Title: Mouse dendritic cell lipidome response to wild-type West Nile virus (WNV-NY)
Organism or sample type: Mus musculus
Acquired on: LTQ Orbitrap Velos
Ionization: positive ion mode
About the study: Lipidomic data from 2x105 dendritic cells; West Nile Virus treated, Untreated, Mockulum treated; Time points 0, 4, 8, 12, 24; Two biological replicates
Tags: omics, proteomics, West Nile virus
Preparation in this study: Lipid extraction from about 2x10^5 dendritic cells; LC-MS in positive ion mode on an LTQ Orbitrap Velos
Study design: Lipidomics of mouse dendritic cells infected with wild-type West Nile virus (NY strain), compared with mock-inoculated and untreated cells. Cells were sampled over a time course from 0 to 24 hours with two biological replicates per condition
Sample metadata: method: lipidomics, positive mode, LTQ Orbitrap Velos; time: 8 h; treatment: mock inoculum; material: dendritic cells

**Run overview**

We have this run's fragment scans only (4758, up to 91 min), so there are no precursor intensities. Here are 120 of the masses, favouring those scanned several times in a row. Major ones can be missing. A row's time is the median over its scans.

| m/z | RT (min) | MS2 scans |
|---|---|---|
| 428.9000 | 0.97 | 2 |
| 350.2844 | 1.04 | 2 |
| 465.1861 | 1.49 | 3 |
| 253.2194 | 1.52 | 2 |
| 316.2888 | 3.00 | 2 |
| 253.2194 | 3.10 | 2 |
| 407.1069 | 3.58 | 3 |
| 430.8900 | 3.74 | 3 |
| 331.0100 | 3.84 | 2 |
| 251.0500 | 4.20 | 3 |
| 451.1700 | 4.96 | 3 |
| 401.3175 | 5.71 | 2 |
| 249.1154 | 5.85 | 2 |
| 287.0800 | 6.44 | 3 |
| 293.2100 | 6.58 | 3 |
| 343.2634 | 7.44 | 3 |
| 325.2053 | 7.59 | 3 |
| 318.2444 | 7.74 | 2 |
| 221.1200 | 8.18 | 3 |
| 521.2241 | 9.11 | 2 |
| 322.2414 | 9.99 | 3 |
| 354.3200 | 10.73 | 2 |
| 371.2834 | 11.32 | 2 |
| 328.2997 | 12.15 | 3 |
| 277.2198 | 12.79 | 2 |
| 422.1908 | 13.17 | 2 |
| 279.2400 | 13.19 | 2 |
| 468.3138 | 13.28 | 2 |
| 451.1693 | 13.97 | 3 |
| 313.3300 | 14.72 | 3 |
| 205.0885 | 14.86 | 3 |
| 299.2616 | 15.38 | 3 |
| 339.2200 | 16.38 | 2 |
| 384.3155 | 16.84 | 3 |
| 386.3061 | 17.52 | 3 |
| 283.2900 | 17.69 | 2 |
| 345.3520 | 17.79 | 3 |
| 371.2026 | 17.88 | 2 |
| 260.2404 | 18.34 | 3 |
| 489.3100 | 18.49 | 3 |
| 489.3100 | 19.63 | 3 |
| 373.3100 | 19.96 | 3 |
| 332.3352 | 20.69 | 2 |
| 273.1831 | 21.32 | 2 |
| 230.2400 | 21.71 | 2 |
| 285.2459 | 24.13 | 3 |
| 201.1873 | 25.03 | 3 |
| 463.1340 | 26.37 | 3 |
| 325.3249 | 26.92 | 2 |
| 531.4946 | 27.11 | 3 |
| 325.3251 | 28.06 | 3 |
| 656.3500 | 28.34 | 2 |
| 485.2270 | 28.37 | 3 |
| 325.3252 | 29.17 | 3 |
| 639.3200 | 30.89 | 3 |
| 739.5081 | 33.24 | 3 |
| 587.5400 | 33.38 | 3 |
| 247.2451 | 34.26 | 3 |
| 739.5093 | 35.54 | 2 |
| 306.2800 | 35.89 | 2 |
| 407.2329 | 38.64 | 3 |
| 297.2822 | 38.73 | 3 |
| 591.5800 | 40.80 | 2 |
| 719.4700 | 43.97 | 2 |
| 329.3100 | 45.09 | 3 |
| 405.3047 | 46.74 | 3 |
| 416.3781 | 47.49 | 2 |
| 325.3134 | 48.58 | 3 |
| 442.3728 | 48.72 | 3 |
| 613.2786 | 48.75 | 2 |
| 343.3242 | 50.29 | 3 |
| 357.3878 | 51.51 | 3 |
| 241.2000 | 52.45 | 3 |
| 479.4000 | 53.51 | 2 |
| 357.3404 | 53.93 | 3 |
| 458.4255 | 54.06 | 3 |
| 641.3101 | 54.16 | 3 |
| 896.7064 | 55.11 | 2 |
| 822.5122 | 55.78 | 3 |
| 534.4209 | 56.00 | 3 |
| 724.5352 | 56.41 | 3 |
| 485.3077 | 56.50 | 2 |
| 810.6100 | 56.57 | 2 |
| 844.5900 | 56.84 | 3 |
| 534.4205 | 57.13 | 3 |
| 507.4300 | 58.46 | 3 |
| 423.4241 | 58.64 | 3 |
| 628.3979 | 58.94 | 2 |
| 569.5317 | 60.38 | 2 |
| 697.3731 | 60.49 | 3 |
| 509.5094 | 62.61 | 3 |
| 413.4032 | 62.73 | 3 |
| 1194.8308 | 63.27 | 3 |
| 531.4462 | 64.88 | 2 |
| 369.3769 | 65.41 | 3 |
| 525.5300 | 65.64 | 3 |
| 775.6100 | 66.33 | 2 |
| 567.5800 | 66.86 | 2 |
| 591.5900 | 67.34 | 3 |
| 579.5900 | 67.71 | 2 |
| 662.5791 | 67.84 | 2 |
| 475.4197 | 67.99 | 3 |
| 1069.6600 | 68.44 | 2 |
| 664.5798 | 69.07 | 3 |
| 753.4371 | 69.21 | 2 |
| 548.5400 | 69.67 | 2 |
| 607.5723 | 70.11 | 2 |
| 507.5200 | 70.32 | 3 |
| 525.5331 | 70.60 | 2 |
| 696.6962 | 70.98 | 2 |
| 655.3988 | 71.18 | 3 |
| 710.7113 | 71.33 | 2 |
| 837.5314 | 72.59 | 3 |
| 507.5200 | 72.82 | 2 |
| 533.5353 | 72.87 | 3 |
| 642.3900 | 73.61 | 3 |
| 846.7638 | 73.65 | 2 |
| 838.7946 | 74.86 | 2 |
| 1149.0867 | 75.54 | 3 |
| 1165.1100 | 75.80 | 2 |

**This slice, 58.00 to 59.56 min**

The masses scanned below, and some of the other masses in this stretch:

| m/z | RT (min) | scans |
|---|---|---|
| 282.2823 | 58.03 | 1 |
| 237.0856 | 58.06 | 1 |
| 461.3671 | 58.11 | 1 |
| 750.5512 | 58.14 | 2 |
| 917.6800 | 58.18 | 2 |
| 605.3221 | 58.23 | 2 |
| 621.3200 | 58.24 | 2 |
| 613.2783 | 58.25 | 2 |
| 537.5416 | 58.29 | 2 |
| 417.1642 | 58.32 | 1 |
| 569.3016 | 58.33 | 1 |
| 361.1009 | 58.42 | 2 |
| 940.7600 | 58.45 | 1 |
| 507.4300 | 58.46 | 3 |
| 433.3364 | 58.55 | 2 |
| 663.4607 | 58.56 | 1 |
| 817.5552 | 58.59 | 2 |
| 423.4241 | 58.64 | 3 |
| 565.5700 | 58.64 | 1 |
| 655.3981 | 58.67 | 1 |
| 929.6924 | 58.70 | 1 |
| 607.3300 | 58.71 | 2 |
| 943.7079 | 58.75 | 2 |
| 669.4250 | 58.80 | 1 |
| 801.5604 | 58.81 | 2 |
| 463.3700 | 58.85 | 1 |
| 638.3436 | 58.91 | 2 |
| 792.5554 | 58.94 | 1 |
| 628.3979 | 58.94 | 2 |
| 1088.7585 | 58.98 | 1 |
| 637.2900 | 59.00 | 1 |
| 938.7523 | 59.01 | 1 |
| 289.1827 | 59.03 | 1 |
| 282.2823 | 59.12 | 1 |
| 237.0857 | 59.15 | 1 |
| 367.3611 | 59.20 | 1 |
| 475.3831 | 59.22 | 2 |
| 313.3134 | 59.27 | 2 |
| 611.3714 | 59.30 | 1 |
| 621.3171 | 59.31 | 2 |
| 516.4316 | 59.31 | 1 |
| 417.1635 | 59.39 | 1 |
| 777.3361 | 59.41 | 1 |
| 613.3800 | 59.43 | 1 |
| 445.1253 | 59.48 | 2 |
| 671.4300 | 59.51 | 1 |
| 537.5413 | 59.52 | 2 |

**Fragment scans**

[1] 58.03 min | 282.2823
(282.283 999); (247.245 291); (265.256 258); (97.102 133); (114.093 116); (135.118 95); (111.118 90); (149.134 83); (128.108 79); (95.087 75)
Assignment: Tentatively the lipid FA 18:1 amide (C18H35NO, [M+H]+).
Peak formulas, by exact mass:
- 282.283 precursor
- 265.256 C18H33O+ loss of NH3
- 247.245 C18H31+ loss of H2O + NH3
- 149.134 C11H17+
- 135.118 C10H15+
- 128.108 C7H14NO+
- 114.093 C6H12NO+
- 111.118 C8H15+
- 97.102 C7H13+
- 95.087 C7H11+

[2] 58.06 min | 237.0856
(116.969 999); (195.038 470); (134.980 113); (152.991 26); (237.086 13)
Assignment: Probably not a sample metabolite as such: calcium adduct ion, CaC8H21O3S+.

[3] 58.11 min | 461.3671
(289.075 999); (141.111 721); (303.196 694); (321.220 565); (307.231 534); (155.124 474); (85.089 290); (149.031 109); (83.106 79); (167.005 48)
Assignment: Ion formula C29H49O4+; adduct and structure open. A better scan would help confirm this. Much of the strong signal is not assigned to this ion.

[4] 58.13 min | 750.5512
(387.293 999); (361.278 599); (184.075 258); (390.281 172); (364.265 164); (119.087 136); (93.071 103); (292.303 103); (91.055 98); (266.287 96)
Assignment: Ion formula C43H77NO7P+; adduct and structure open. Class: Glycerophospholipids.
Peak formulas, by exact mass:
- 387.293 C25H39O3+
- 361.278 C23H37O3+
- 292.303 C20H38N+
- 266.287 C18H36N+
- 184.075 C5H15NO4P+
- 119.087 C9H11+
- 93.071 C7H9+
- 91.055 C7H7+

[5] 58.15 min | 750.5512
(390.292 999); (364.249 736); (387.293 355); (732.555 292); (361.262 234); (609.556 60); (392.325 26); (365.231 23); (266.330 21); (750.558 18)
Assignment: Ion formula C43H77NO7P+; adduct and structure open. A better scan would help confirm this.

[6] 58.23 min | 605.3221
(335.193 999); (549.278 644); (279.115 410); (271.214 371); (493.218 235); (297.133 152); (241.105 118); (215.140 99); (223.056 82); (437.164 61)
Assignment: Likely Bis (2,4-di-tert-butylphenyl) pentaerythritol diphosphite, CC(C)(C)c1ccc(OP2OCC3(CO2)COP(Oc2ccc(C(C)(C)C)cc2C(C)(C)C)OC3)c(C(C)(C)C)c1 (C33H50O6P2, [M+H]+). Class: Benzene and substituted derivatives. A better scan would help confirm this.
Peak formulas, by exact mass:
- 297.133 C22H17O+
- 241.105 C19H13+
Structure candidates for C33H50O6P2 [M+H]+, most likely first:
- Bis (2,4-di-tert-butylphenyl) pentaerythritol diphosphite, CC(C)(C)c1ccc(OP2OCC3(CO2)COP(Oc2ccc(C(C)(C)C)cc2C(C)(C)C)OC3)c(C(C)(C)C)c1 0.73
- something else 0.27

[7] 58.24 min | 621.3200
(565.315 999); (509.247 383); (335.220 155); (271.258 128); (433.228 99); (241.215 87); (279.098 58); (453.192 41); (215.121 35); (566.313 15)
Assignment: Ion formula C33H51O7P2+; adduct and structure open. A better scan would help confirm this.

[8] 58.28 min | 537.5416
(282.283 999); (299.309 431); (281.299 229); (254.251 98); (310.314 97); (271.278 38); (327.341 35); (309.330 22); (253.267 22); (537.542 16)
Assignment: Ion C34H69N2O2+, likely [M+H]+ of C34H68N2O2; structure open. Class: Fatty Acyls.
Peak formulas, by exact mass:
- 537.542 precursor
- 310.314 C20H40NO+
- 299.309 C18H39N2O+
- 282.283 C18H36NO+
- 281.299 C18H37N2+
- 254.251 C16H32NO+

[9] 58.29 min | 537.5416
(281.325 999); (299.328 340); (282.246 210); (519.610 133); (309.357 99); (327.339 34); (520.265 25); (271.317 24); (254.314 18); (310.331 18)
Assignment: Tentative composition C34H69N2O2+. A better scan would help confirm this.
Peak formulas, by exact mass:
- 309.357 C22H45+
- 282.246 C17H32NO2+
- 281.325 C20H41+

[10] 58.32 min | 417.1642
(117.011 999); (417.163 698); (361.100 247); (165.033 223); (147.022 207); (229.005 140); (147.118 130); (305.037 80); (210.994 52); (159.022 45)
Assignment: Tentatively CC(C)(C)c1ccc(OP2OCC3(COP(O)OC3)CO2)c(C(C)(C)C)c1 or a related isomer (C19H30O6P2, [M+H]+).
Peak formulas, by exact mass:
- 417.163 precursor
- 361.100 C15H23O6P2+ loss of C4H8
- 305.037 C11H15O6P2+
- 210.994 C5H9O5P2+
- 159.022 C6H8O3P+
- 147.118 C11H15+
- 147.022 C5H8O3P+
Structure candidates for C19H30O6P2 [M+H]+, most likely first:
- CC(C)(C)c1ccc(OP2OCC3(COP(O)OC3)CO2)c(C(C)(C)C)c1 0.35
- CC(C)(C)c1cccc(C(C)(C)C)c1OP1OCC2(COP(O)OC2)CO1 (in silico) 0.03
- something else 0.62

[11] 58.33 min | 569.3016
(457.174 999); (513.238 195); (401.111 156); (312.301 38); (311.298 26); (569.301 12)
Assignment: Losses from the precursor: C4H8 to 513.238. Formula candidates: C29H45O11+, score 0.22.

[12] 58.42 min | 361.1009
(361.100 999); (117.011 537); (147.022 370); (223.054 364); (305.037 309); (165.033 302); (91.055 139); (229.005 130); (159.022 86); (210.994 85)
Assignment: Probably not a sample metabolite as such: calcium adduct ion, CaC17H21O6+.

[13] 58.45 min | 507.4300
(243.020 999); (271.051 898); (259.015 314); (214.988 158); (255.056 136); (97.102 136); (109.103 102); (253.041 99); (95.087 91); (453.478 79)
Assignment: Low-mass fragments fit 109.103 C8H13+, 97.102 C7H13+, 95.087 C7H11+.

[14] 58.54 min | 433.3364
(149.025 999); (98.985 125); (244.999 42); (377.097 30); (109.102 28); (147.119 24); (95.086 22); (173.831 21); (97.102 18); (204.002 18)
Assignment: Formula candidates: C27H45O4+, score 0.29.

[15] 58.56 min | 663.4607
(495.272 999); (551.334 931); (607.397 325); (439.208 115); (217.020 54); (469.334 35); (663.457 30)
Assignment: Likely Tris(2,4-di-tert-butylphenyl)phosphate, CC(C)(C)c1ccc(OP(=O)(Oc2ccc(C(C)(C)C)cc2C(C)(C)C)Oc2ccc(C(C)(C)C)cc2C(C)(C)C)c(C(C)(C)C)c1 (C42H63O4P, [M+H]+). Class: Organic phosphoric acids and derivatives.
Peak formulas, by exact mass:
- 663.457 precursor
- 607.397 C38H56O4P+ loss of C4H8
- 551.334 C34H48O4P+
- 495.272 C30H40O4P+
- 439.208 C26H32O4P+
Structure candidates for C42H63O4P [M+H]+, most likely first:
- Tris(2,4-di-tert-butylphenyl)phosphate, CC(C)(C)c1ccc(OP(=O)(Oc2ccc(C(C)(C)C)cc2C(C)(C)C)Oc2ccc(C(C)(C)C)cc2C(C)(C)C)c(C(C)(C)C)c1 0.80
- tris(3,5-ditert-butylphenyl) phosphate, CC(C)(C)c1cc(OP(=O)(Oc2cc(C(C)(C)C)cc(C(C)(C)C)c2)Oc2cc(C(C)(C)C)cc(C(C)(C)C)c2)cc(C(C)(C)C)c1 0.04
- something else 0.16

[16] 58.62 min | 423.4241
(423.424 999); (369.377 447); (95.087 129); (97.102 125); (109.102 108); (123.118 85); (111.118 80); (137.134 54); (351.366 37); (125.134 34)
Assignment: Formula candidates: C28H55O2+, score 0.83. Assuming C28H55O2+: assigned product ions: 369.377 C24H49O2+, 351.366 C24H47O+, 137.134 C10H17+, 125.134 C9H17+, 123.118 C9H15+, 111.118 C8H15+, 109.102 C8H13+, 97.102 C7H13+, 95.087 C7H11+.

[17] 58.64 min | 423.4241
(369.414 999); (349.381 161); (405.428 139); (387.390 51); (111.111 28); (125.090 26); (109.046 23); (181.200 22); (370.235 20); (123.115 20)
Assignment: Formula candidates: C28H55O2+, score 0.43.

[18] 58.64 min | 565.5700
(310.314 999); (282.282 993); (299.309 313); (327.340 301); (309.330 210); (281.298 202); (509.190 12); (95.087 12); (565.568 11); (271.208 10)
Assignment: [M+H]+ of C36H72N2O2; probably N-[2-(hexadecanoylamino)ethyl]octadecanamide, CCCCCCCCCCCCCCCCCC(=O)NCCNC(=O)CCCCCCCCCCCCCCC or a near isomer. Class: Fatty Acyls.
Peak formulas, by exact mass:
- 565.568 precursor
- 327.340 C20H43N2O+
- 310.314 C20H40NO+
- 309.330 C20H41N2+
- 299.309 C18H39N2O+
- 282.282 C18H36NO+
- 281.298 C18H37N2+

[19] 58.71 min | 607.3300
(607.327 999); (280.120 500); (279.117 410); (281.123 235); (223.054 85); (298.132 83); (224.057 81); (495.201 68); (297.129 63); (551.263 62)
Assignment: Tentative composition C33H51O6P2+. The selected precursor is its M+2 isotope peak.

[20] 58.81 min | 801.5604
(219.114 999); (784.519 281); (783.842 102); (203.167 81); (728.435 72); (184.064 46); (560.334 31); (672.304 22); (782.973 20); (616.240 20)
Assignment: Tentative composition C48H73N4O6+. This ion alone may not settle the call.
Peak formulas, by exact mass:
- 219.114 C12H15N2O2+
- 203.167 C11H23O3+
- 184.064 C8H10NO4+

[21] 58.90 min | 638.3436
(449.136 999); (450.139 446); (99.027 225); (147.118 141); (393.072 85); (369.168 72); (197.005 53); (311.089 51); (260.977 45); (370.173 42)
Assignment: Tentative composition C33H54NO7P2+. This ion alone may not settle the call.

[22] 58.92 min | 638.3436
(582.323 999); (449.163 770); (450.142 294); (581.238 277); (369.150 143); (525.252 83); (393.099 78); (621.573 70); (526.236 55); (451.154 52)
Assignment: Tentative composition C33H54NO7P2+. This ion alone may not settle the call.
Peak formulas, by exact mass:
- 582.323 C30H50NO6P2+ loss of C3H4O

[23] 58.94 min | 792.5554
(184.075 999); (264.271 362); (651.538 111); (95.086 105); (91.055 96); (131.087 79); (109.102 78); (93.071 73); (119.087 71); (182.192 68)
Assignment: Level 4: C45H79NO8P+.
Peak formulas, by exact mass:
- 264.271 C18H34N+
- 184.075 C5H15NO4P+
- 182.192 C12H24N+
- 131.087 C10H11+
- 119.087 C9H11+
- 109.102 C8H13+
- 95.086 C7H11+
- 93.071 C7H9+
- 91.055 C7H7+

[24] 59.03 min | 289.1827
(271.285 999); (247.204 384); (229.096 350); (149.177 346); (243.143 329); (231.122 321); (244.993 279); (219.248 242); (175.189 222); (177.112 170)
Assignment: Tentative composition C18H25O3+. A better scan would help confirm this. Much of the strong signal is not assigned to this ion.

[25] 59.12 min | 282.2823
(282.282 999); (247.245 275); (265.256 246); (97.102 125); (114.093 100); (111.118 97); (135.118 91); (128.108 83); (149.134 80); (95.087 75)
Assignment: Tentatively the lipid FA 18:1 amide (C18H35NO, [M+H]+).
Peak formulas, by exact mass:
- 282.282 precursor
- 265.256 C18H33O+ loss of NH3
- 247.245 C18H31+ loss of H2O + NH3
- 149.134 C11H17+
- 135.118 C10H15+
- 128.108 C7H14NO+
- 114.093 C6H12NO+
- 111.118 C8H15+
- 97.102 C7H13+
- 95.087 C7H11+

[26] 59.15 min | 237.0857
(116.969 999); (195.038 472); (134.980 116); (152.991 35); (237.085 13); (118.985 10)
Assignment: Probably not a sample metabolite as such: calcium adduct ion, CaC8H21O3S+.

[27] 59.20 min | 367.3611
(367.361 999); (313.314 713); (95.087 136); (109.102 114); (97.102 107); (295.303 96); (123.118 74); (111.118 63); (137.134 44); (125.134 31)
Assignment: Ion formula C24H47O2+; adduct and structure open. Class: Fatty Acyls.
Peak formulas, by exact mass:
- 367.361 precursor
- 313.314 C20H41O2+ loss of C4H6
- 295.303 C20H39O+ loss of C4H8O
- 137.134 C10H17+
- 125.134 C9H17+
- 123.118 C9H15+
- 111.118 C8H15+
- 109.102 C8H13+
- 97.102 C7H13+
- 95.087 C7H11+

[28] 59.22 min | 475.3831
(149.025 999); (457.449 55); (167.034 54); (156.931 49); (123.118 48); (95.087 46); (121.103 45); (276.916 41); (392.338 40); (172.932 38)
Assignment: Tentative composition C30H51O4+. A better scan would help confirm this.
Peak formulas, by exact mass:
- 167.034 C8H7O4+
- 149.025 C8H5O3+
- 123.118 C9H15+
- 121.103 C9H13+
- 95.087 C7H11+
Structure candidates for C30H50O4 [M+H]+, most likely first:
- Diundecyl phthalate, CCCCCCCCCCCOC(=O)c1ccccc1C(=O)OCCCCCCCCCCC 0.24
- bis(9-methyldecyl) benzene-1,2-dicarboxylate, CC(C)CCCCCCCCOC(=O)c1ccccc1C(=O)OCCCCCCCCC(C)C 0.03
- something else 0.73

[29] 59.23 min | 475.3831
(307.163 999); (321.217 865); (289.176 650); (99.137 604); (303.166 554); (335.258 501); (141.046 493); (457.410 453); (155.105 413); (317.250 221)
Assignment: Tentative composition C30H51O4+. A better scan would help confirm this. Much of the strong signal is not assigned to this ion.

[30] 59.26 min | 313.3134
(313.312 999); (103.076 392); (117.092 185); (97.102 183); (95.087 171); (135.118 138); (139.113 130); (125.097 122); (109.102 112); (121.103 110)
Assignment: Ion formula C20H41O2+; adduct and structure open. Class: Fatty Acyls.
Peak formulas, by exact mass:
- 313.312 precursor
- 139.113 C9H15O+
- 135.118 C10H15+
- 125.097 C8H13O+
- 121.103 C9H13+
- 117.092 C6H13O2+
- 109.102 C8H13+
- 103.076 C5H11O2+
- 97.102 C7H13+
- 95.087 C7H11+

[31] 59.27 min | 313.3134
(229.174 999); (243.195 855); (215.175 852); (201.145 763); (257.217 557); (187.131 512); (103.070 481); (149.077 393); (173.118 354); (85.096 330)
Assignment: Ion formula C20H41O2+; adduct and structure open. A better scan would help confirm this. Much of the strong signal is not assigned to this ion.

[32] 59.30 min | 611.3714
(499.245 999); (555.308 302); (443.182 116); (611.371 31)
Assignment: Tentative composition C40H52O3P+. Class: Benzene and substituted derivatives.
Peak formulas, by exact mass:
- 611.371 precursor
- 555.308 C36H44O3P+ loss of C4H8
- 499.245 C32H36O3P+
- 443.182 C28H28O3P+
Structure candidates for C40H51O3P [M+H]+, most likely first:
- CC(C)(C)c1ccc(OP(Oc2ccc(-c3ccccc3)cc2)Oc2ccc(C(C)(C)C)cc2C(C)(C)C)c(C(C)(C)C)c1 (in silico) 0.10
- something else 0.90

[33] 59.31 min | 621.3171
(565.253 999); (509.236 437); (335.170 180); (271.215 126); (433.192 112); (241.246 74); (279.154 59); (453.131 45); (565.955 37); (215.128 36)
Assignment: Ion C33H51O7P2+, likely [M+H]+ of C33H50O7P2; structure open. Class: Benzene and substituted derivatives. A better scan would help confirm this.
Peak formulas, by exact mass:
- 565.253 C29H43O7P2+ loss of C4H8
- 453.131 C21H27O7P2+
- 433.192 C20H35O6P2+
Structure candidates for C33H50O7P2 [M+H]+, most likely first:
- CC(C)(C)c1ccc(OP2OCC3(CO2)COP(=O)(Oc2ccc(C(C)(C)C)cc2C(C)(C)C)OC3)c(C(C)(C)C)c1 0.29
- CC(C)(C)c1ccc(OP2(=O)OCC3(CO2)COP(=O)(c2ccc(C(C)(C)C)cc2C(C)(C)C)OC3)c(C(C)(C)C)c1 (in silico) 0.03
- something else 0.68

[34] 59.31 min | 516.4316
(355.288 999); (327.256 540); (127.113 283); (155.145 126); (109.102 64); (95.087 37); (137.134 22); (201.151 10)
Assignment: Ion C29H58NO6+, likely [M+NH4]+ of C29H54O6; structure open. Class: Glycerolipids.
Peak formulas, by exact mass:
- 355.288 C21H39O4+
- 327.256 C19H35O4+
- 155.145 C10H19O+
- 127.113 C8H15O+
- 109.102 C8H13+

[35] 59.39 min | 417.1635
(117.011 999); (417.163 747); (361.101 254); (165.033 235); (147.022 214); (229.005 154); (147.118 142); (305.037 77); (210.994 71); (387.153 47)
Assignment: Tentatively CC(C)(C)c1ccc(OP2OCC3(COP(O)OC3)CO2)c(C(C)(C)C)c1 or a related isomer (C19H30O6P2, [M+H]+).
Peak formulas, by exact mass:
- 417.163 precursor
- 387.153 C18H29O5P2+ loss of CH2O
- 361.101 C15H23O6P2+ loss of C4H8
- 305.037 C11H15O6P2+
- 210.994 C5H9O5P2+
- 147.118 C11H15+
- 147.022 C5H8O3P+
Structure candidates for C19H30O6P2 [M+H]+, most likely first:
- CC(C)(C)c1ccc(OP2OCC3(COP(O)OC3)CO2)c(C(C)(C)C)c1 0.35
- CC(C)(C)c1cccc(C(C)(C)C)c1OP1OCC2(COP(O)OC2)CO1 (in silico) 0.03
- something else 0.62

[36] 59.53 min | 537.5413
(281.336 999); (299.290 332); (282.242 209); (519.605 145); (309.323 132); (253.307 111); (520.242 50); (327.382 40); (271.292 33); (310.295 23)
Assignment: Ion formula C34H69N2O2+; adduct and structure open. A better scan would help confirm this. Much of the strong signal is not assigned to this ion.

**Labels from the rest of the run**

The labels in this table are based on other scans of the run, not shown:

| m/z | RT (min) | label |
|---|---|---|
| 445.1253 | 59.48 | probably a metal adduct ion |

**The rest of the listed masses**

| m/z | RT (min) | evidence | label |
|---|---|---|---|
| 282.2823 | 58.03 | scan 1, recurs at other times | tentatively FA 18:1 amide, C18H35NO [M+H]+, usually a lab contaminant (perhaps background, or a peak's tail) |
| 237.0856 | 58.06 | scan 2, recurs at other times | probably a calcium adduct ion (perhaps background, or a peak's tail) |
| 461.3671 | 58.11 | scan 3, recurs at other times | probably C29H49O4+ (the spectrum may be mixed) (perhaps background, or a peak's tail) |
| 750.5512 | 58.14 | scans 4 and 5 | C43H77NO7P+ |
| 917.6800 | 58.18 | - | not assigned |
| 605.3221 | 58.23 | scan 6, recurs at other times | likely Bis (2,4-di-tert-butylphenyl) pentaerythritol diphosphite, C33H50O6P2 [M+H]+, usually a lab contaminant (perhaps background, or a peak's tail) |
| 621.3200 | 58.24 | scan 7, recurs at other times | probably C33H51O7P2+ (perhaps background, or a peak's tail) |
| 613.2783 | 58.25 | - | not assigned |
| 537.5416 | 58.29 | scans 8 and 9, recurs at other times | probably C34H68N2O2 [M+H]+ (perhaps background, or a peak's tail) |
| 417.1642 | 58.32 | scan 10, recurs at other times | tentatively CC(C)(C)c1ccc(OP2OCC3(COP(O)OC3)CO2)c(C(C)(C)C)c1 or an isomer, C19H30O6P2 [M+H]+, usually a lab contaminant (perhaps background, or a peak's tail) |
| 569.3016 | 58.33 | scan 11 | not assigned |
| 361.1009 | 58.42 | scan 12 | probably a calcium adduct ion |
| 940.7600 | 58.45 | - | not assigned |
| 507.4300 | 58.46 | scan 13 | not assigned |
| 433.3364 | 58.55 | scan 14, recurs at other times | not assigned (perhaps background, or a peak's tail) |
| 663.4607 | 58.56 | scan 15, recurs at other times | likely Tris(2,4-di-tert-butylphenyl)phosphate, C42H63O4P [M+H]+, usually a lab contaminant (perhaps background, or a peak's tail) |
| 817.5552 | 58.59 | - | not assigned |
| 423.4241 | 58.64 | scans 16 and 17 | not assigned |
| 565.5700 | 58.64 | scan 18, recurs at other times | likely N-[2-(hexadecanoylamino)ethyl]octadecanamide or an isomer, C36H72N2O2 [M+H]+, usually a lab contaminant (perhaps background, or a peak's tail) |
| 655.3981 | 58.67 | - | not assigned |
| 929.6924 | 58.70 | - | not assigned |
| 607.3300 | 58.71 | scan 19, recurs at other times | perhaps an isotope peak of C33H51O6P2+ (perhaps background, or a peak's tail) |
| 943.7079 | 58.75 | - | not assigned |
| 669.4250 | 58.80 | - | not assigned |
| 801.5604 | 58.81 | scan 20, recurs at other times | tentatively C48H73N4O6+ (perhaps background, or a peak's tail) |
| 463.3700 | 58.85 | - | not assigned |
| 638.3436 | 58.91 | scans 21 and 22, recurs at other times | tentatively C33H54NO7P2+ (perhaps background, or a peak's tail) |
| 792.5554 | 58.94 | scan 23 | C45H79NO8P+ |
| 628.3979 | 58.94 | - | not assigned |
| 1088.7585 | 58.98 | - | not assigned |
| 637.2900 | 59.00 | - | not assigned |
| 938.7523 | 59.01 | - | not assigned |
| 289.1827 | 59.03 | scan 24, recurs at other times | tentatively C18H25O3+ (the spectrum may be mixed) (perhaps background, or a peak's tail) |
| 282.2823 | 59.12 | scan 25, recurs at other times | tentatively FA 18:1 amide, C18H35NO [M+H]+, usually a lab contaminant (perhaps background, or a peak's tail) |
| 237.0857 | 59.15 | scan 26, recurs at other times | probably a calcium adduct ion (perhaps background, or a peak's tail) |
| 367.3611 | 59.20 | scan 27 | C24H47O2+ |
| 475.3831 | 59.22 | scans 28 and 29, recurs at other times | tentatively C30H51O4+ (perhaps background, or a peak's tail) |
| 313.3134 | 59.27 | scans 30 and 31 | C20H41O2+ |
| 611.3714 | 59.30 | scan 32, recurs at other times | tentatively C40H52O3P+ (perhaps background, or a peak's tail) |
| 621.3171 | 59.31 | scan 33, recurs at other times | probably C33H50O7P2 [M+H]+ (perhaps background, or a peak's tail) |
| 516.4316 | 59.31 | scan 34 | probably C29H54O6 [M+NH4]+ |
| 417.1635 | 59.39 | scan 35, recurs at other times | tentatively CC(C)(C)c1ccc(OP2OCC3(COP(O)OC3)CO2)c(C(C)(C)C)c1 or an isomer, C19H30O6P2 [M+H]+, usually a lab contaminant (perhaps background, or a peak's tail) |
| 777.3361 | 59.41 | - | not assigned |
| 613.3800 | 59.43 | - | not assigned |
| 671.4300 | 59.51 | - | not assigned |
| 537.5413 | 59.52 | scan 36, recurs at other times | probably C34H69N2O2+ (the spectrum may be mixed) (perhaps background, or a peak's tail) |